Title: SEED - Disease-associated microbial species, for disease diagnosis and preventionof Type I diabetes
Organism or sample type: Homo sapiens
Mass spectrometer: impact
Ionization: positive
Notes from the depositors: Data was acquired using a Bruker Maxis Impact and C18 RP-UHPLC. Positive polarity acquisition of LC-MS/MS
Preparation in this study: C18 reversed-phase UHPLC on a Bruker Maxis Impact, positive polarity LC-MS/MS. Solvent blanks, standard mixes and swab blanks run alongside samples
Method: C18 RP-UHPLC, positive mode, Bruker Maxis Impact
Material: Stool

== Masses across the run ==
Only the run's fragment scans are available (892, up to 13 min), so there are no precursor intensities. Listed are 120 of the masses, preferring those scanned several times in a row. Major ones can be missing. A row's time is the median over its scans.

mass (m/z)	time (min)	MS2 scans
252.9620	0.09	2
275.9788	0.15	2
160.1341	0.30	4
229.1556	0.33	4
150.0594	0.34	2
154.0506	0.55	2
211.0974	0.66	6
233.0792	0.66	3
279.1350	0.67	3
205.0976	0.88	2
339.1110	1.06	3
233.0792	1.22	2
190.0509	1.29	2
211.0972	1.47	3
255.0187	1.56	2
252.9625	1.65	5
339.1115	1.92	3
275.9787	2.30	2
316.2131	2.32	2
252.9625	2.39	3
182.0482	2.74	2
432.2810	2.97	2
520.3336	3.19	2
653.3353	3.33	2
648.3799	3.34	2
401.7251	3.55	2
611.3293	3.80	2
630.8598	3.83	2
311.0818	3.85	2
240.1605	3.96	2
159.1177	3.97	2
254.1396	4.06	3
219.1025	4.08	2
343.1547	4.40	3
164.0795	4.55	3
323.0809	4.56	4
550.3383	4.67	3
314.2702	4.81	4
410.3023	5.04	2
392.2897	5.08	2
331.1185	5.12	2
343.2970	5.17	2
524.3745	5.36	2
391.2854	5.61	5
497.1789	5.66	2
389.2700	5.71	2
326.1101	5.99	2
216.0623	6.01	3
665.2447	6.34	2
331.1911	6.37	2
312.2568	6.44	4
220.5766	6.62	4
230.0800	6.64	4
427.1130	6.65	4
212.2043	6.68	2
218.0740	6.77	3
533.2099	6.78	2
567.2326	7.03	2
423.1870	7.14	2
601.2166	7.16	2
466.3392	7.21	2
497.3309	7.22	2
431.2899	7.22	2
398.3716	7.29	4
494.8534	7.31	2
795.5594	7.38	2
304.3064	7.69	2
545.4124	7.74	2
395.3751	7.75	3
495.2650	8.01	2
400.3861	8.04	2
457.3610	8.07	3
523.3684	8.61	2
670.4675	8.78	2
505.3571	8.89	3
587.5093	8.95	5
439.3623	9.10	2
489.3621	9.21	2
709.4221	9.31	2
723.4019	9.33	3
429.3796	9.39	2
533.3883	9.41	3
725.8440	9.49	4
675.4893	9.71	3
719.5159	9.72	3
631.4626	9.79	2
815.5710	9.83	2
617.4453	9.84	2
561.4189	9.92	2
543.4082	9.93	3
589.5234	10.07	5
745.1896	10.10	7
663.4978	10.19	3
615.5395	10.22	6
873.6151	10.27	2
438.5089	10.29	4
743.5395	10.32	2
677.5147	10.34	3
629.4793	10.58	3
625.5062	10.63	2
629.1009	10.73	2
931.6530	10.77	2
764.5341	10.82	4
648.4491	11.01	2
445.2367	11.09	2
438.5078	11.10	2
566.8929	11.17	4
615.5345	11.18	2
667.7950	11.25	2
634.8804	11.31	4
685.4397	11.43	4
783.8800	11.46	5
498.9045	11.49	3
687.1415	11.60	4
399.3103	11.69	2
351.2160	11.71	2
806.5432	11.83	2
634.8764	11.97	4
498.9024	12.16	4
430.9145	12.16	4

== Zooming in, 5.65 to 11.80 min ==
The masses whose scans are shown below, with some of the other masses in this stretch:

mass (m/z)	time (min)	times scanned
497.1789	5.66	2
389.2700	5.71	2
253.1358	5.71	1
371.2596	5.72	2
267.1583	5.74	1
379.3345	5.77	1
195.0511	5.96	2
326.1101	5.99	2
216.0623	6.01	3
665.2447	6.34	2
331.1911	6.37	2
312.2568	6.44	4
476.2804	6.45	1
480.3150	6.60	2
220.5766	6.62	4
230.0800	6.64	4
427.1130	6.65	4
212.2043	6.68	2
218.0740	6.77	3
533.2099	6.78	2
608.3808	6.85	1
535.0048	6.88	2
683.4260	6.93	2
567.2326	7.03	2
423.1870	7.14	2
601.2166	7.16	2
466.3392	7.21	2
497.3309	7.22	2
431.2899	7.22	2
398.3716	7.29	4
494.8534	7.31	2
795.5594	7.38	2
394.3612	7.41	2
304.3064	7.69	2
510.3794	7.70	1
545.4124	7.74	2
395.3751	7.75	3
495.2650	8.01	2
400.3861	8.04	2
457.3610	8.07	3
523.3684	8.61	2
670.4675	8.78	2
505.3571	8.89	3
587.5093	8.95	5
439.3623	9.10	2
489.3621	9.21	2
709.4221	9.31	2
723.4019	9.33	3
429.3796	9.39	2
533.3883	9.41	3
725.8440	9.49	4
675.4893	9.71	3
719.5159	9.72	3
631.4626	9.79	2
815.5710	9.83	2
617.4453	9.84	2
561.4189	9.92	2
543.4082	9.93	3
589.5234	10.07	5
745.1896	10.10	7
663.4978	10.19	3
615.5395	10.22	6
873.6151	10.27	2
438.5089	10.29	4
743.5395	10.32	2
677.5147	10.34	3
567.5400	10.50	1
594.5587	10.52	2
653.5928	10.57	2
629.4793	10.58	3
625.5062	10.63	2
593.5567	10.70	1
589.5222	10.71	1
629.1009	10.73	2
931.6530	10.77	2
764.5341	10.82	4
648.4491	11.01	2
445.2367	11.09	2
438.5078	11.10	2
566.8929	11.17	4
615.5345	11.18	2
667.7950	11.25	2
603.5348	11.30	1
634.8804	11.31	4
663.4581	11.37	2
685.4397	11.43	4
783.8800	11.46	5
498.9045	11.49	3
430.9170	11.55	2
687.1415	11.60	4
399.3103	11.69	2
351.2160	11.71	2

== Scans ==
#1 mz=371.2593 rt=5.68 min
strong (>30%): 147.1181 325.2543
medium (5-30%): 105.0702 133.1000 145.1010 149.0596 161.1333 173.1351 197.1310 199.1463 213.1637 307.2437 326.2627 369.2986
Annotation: Composition C24H35O3+; not identified further. This scan alone may not settle the call.

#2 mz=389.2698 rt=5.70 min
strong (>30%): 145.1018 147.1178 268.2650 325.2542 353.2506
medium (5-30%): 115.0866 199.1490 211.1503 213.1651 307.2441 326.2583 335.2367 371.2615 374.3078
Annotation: Composition C24H37O4+; not identified further. Confidence 0.94. Likely class: Steroids and steroid derivatives. This scan alone may not settle the call.
Assigned peaks:
- m/z 145.1018 C11H13+
- m/z 147.1178 C11H15+
- m/z 199.1490 C15H19+
- m/z 213.1651 C16H21+
- m/z 325.2542 C23H33O+
- m/z 335.2367 C24H31O+

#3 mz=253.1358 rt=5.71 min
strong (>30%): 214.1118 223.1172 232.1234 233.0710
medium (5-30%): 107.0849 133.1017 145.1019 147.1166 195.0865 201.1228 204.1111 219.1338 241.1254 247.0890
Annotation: Fragments with one fitting formula: 147.1166 C11H15+, 145.1019 C11H13+, 133.1017 C10H13+.

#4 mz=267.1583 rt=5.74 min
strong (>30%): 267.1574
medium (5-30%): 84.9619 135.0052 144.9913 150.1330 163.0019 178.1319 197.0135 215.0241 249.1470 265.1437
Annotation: Tentative composition C13H24NaO4+. This scan alone may not settle the call.

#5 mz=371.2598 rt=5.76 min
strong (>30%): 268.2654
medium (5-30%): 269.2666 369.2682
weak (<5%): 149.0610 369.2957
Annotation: Composition C24H35O3+; not identified further. This scan alone may not settle the call. Much of the strong signal is not assigned to this ion.

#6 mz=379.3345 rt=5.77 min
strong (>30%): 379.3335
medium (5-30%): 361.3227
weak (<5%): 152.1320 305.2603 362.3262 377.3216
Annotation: Tentative composition C23H43N2O2+. Confidence 0.51.
Assigned peaks:
- m/z 305.2603 C19H33N2O+
- m/z 361.3227 C23H41N2O+
- m/z 379.3335 precursor

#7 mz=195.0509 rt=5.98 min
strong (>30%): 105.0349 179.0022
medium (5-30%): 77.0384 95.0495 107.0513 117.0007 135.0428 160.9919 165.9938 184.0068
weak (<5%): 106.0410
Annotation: Fragments with one fitting formula: 77.0384 C6H5+.

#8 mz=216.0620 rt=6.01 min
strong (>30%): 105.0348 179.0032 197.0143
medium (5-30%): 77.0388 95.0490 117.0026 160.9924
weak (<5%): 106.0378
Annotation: Fragments with one fitting formula: 95.0490 C6H7O+, 77.0388 C6H5+.

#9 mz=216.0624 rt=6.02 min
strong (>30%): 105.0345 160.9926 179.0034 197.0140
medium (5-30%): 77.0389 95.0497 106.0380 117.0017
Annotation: Fragments with one fitting formula: 95.0497 C6H7O+, 77.0389 C6H5+.

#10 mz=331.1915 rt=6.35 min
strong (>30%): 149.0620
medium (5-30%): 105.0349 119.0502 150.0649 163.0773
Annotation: Tentative composition C20H27O4+. This scan alone may not settle the call. Much of the strong signal is not assigned to this ion.

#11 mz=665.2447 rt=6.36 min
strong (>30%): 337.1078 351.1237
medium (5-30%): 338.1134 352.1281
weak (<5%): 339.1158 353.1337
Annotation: Formula candidates: C30H42NaO15+, score 0.59; C36H43O8P2+, score 0.30. If right, neutral C30H42O15, [M+Na]+. Under C30H42NaO15+: fragment formulas: 351.1237 C21H19O5+, 337.1078 C20H17O5+.

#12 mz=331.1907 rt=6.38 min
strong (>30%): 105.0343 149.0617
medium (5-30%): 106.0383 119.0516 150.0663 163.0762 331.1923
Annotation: Tentative composition C20H27O4+. This scan alone may not settle the call. Much of the strong signal is not assigned to this ion.

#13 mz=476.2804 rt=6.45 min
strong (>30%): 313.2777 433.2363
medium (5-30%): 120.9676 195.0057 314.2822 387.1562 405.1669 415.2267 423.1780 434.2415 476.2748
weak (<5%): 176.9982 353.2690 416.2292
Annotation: Formula candidates: C23H43NO7P+, score 0.09.

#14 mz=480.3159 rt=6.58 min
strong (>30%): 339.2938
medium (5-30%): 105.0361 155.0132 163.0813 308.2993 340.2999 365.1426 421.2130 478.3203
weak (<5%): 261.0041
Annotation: Tentative composition C27H46NO4S+. The call may need more than this one scan. Confidence 0.70.
Assigned peaks:
- m/z 105.0361 C4H9OS+
- m/z 339.2938 C24H37N+•
Possible structures for C27H45NO4S [M+H]+ (probability):
- CSCCNC(=O)CCC(C)C1CCC2C3C(=O)CC4CC(O)CCC4(C)C3CC(O)C12C (46%)
- something else (54%)

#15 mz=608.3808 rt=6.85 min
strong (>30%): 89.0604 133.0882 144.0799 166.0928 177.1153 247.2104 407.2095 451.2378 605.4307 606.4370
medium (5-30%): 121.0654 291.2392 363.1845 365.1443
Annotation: Fragments with one fitting formula: 121.0654 C8H9O+, 89.0604 C4H9O2+. Possible markers: 89.0604 (polyethylene glycol unit).

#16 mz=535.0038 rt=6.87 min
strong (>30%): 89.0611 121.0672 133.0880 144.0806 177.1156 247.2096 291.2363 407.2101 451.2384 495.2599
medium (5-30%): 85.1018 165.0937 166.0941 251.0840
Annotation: Fragments with one fitting formula: 144.0806 C10H10N+, 85.1018 C6H13+.

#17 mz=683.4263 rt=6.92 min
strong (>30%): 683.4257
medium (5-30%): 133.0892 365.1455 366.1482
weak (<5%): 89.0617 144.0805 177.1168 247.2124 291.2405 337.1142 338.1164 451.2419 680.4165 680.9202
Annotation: Fragments with one fitting formula: 144.0805 C10H10N+.

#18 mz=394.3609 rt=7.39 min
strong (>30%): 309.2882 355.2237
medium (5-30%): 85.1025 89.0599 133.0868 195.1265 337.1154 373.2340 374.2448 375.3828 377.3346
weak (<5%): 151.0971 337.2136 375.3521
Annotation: Fragments with one fitting formula: 133.0868 C6H13O3+, 89.0599 C4H9O2+.

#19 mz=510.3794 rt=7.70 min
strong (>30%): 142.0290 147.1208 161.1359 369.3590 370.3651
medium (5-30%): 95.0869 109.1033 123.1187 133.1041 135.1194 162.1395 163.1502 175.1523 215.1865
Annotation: Mass differences fit C2H8NO4P to 369.3590.

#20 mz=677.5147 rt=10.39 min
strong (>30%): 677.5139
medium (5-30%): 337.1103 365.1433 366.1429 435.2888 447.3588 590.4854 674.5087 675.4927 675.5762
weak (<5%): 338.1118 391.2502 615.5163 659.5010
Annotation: Mass differences fit H2O to 659.5010.

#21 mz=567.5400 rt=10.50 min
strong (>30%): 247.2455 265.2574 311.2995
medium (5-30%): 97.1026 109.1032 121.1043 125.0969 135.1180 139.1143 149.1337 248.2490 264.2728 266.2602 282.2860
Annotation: No confident match or formula.

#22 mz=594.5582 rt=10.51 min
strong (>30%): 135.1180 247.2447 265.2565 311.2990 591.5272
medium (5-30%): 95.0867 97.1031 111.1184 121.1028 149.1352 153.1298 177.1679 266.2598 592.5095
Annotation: Unassigned.

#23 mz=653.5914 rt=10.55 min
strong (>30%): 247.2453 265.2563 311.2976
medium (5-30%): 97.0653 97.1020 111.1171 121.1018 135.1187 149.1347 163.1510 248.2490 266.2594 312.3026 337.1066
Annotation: Fragments with one fitting formula: 121.1018 C9H13+, 111.1171 C8H15+, 97.0653 C6H9O+.

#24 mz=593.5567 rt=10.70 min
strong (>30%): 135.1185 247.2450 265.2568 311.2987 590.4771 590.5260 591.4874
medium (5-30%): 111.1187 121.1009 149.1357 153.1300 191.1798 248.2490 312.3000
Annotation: Fragments with one fitting formula: 121.1009 C9H13+.

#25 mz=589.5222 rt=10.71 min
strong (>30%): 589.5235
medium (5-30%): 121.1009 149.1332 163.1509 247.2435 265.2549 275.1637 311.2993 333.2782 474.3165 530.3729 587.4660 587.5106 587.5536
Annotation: Tentative composition C38H69O4+.

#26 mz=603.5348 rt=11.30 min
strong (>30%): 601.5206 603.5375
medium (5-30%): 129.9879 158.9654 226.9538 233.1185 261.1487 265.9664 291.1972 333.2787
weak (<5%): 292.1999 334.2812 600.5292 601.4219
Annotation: Formula candidates: C39H71O4+, score 0.23.

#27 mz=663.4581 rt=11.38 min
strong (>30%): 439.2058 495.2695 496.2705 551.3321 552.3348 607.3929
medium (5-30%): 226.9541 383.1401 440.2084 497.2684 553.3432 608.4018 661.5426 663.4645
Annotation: Composition C42H64O4P+; not identified further.

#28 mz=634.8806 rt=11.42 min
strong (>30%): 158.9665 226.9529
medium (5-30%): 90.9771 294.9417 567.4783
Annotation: Reads as salt cluster ion. Confidence 0.80.

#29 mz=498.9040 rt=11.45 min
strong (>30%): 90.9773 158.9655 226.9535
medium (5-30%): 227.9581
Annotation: Reads as salt cluster ion. Confidence 0.96.

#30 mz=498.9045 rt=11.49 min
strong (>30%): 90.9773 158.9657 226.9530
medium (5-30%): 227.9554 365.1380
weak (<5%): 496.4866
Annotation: Reads as salt cluster ion. Confidence 0.96.

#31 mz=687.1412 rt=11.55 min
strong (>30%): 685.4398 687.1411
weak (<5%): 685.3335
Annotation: Reads as inorganic or metal-containing ion. This scan alone may not settle the call. Confidence 0.78.

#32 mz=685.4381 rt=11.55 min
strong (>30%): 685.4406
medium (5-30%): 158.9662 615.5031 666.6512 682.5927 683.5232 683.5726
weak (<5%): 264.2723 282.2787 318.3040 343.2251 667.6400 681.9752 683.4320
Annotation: Tentative composition C42H63NaO4P+. Another ion of the same compound would help confirm this.

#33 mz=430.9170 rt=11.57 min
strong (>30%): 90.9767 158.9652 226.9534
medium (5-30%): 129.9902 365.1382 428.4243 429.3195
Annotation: Reads as salt cluster ion. Confidence 0.84.

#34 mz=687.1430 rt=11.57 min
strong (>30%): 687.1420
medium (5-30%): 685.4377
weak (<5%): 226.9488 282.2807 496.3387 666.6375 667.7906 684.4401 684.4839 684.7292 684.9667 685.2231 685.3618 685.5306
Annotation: Reads as inorganic or metal-containing ion. This scan alone may not settle the call. Confidence 0.73.

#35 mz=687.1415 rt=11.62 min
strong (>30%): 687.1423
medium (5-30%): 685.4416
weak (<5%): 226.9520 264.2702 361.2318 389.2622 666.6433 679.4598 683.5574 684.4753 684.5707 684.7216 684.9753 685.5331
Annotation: Reads as inorganic or metal-containing ion. This scan alone may not settle the call. Confidence 0.77.

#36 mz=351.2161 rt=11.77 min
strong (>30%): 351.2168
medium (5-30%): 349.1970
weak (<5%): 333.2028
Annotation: Tentative composition C18H32NaO5+. This scan alone may not settle the call.

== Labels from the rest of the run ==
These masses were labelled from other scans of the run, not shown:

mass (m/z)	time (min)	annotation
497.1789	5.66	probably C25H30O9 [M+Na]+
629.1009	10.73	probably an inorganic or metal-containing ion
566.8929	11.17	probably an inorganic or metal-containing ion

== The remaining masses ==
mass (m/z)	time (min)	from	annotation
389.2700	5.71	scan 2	probably C24H37O4+
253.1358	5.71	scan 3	unlabelled
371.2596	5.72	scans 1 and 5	probably C24H35O3+
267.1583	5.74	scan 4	tentatively C13H24NaO4+
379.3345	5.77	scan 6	tentatively C23H43N2O2+
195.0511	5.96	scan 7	unlabelled
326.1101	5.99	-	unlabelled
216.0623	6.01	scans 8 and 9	unlabelled
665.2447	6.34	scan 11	unlabelled
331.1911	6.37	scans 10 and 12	tentatively C20H27O4+ (the spectrum may be mixed)
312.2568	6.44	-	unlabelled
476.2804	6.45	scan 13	unlabelled
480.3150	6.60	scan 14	tentatively C27H46NO4S+
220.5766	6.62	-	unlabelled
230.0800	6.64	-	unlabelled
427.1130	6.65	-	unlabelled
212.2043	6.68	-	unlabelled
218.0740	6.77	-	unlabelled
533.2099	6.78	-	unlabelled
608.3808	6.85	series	probably a PEG-type polymer or detergent, one of a series 44.026 Da apart in neutral mass
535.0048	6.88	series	probably a PEG-type polymer or detergent, one of a series 44.026 Da apart in neutral mass
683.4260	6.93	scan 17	unlabelled
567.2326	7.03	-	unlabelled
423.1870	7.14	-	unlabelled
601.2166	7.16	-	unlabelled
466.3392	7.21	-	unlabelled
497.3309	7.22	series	probably a PEG-type polymer or detergent, one of a series 44.026 Da apart in neutral mass
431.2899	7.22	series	probably a PEG-type polymer or detergent, one of a series 44.026 Da apart in neutral mass
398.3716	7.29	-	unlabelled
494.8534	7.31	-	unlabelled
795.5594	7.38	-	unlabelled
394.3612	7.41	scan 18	unlabelled
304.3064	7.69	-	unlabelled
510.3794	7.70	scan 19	unlabelled
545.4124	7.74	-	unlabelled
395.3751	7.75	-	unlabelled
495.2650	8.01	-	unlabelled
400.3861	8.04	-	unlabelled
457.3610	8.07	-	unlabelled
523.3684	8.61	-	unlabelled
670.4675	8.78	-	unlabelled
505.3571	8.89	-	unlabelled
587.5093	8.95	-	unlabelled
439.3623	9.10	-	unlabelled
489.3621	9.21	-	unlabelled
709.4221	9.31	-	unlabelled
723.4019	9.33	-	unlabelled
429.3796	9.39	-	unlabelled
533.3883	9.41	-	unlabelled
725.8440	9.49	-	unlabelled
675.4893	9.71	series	probably a PEG-type polymer or detergent, one of a series 44.026 Da apart in neutral mass
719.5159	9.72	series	probably a PEG-type polymer or detergent, one of a series 44.026 Da apart in neutral mass
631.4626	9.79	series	probably a PEG-type polymer or detergent, one of a series 44.026 Da apart in neutral mass
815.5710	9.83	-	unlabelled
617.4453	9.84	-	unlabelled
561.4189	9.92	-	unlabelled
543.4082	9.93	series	probably a PEG-type polymer or detergent, one of a series 44.026 Da apart in neutral mass
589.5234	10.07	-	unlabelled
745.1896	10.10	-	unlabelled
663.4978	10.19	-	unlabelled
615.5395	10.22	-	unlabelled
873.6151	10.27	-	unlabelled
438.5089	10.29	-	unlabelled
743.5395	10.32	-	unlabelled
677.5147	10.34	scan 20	unlabelled
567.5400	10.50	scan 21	unlabelled
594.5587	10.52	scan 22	unlabelled
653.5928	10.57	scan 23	unlabelled
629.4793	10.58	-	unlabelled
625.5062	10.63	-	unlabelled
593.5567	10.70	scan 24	unlabelled
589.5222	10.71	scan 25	tentatively C38H69O4+
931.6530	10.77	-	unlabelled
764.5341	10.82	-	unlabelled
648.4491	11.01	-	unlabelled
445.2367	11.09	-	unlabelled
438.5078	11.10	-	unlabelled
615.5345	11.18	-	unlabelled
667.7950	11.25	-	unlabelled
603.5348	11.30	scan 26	unlabelled
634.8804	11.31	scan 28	probably a salt cluster ion
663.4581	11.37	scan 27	probably C42H64O4P+
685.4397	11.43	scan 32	tentatively C42H63NaO4P+
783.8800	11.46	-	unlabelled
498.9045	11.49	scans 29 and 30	probably a salt cluster ion
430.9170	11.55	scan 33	probably a salt cluster ion
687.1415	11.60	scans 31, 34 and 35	probably an inorganic or metal-containing ion
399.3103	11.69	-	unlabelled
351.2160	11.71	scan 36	tentatively C18H32NaO5+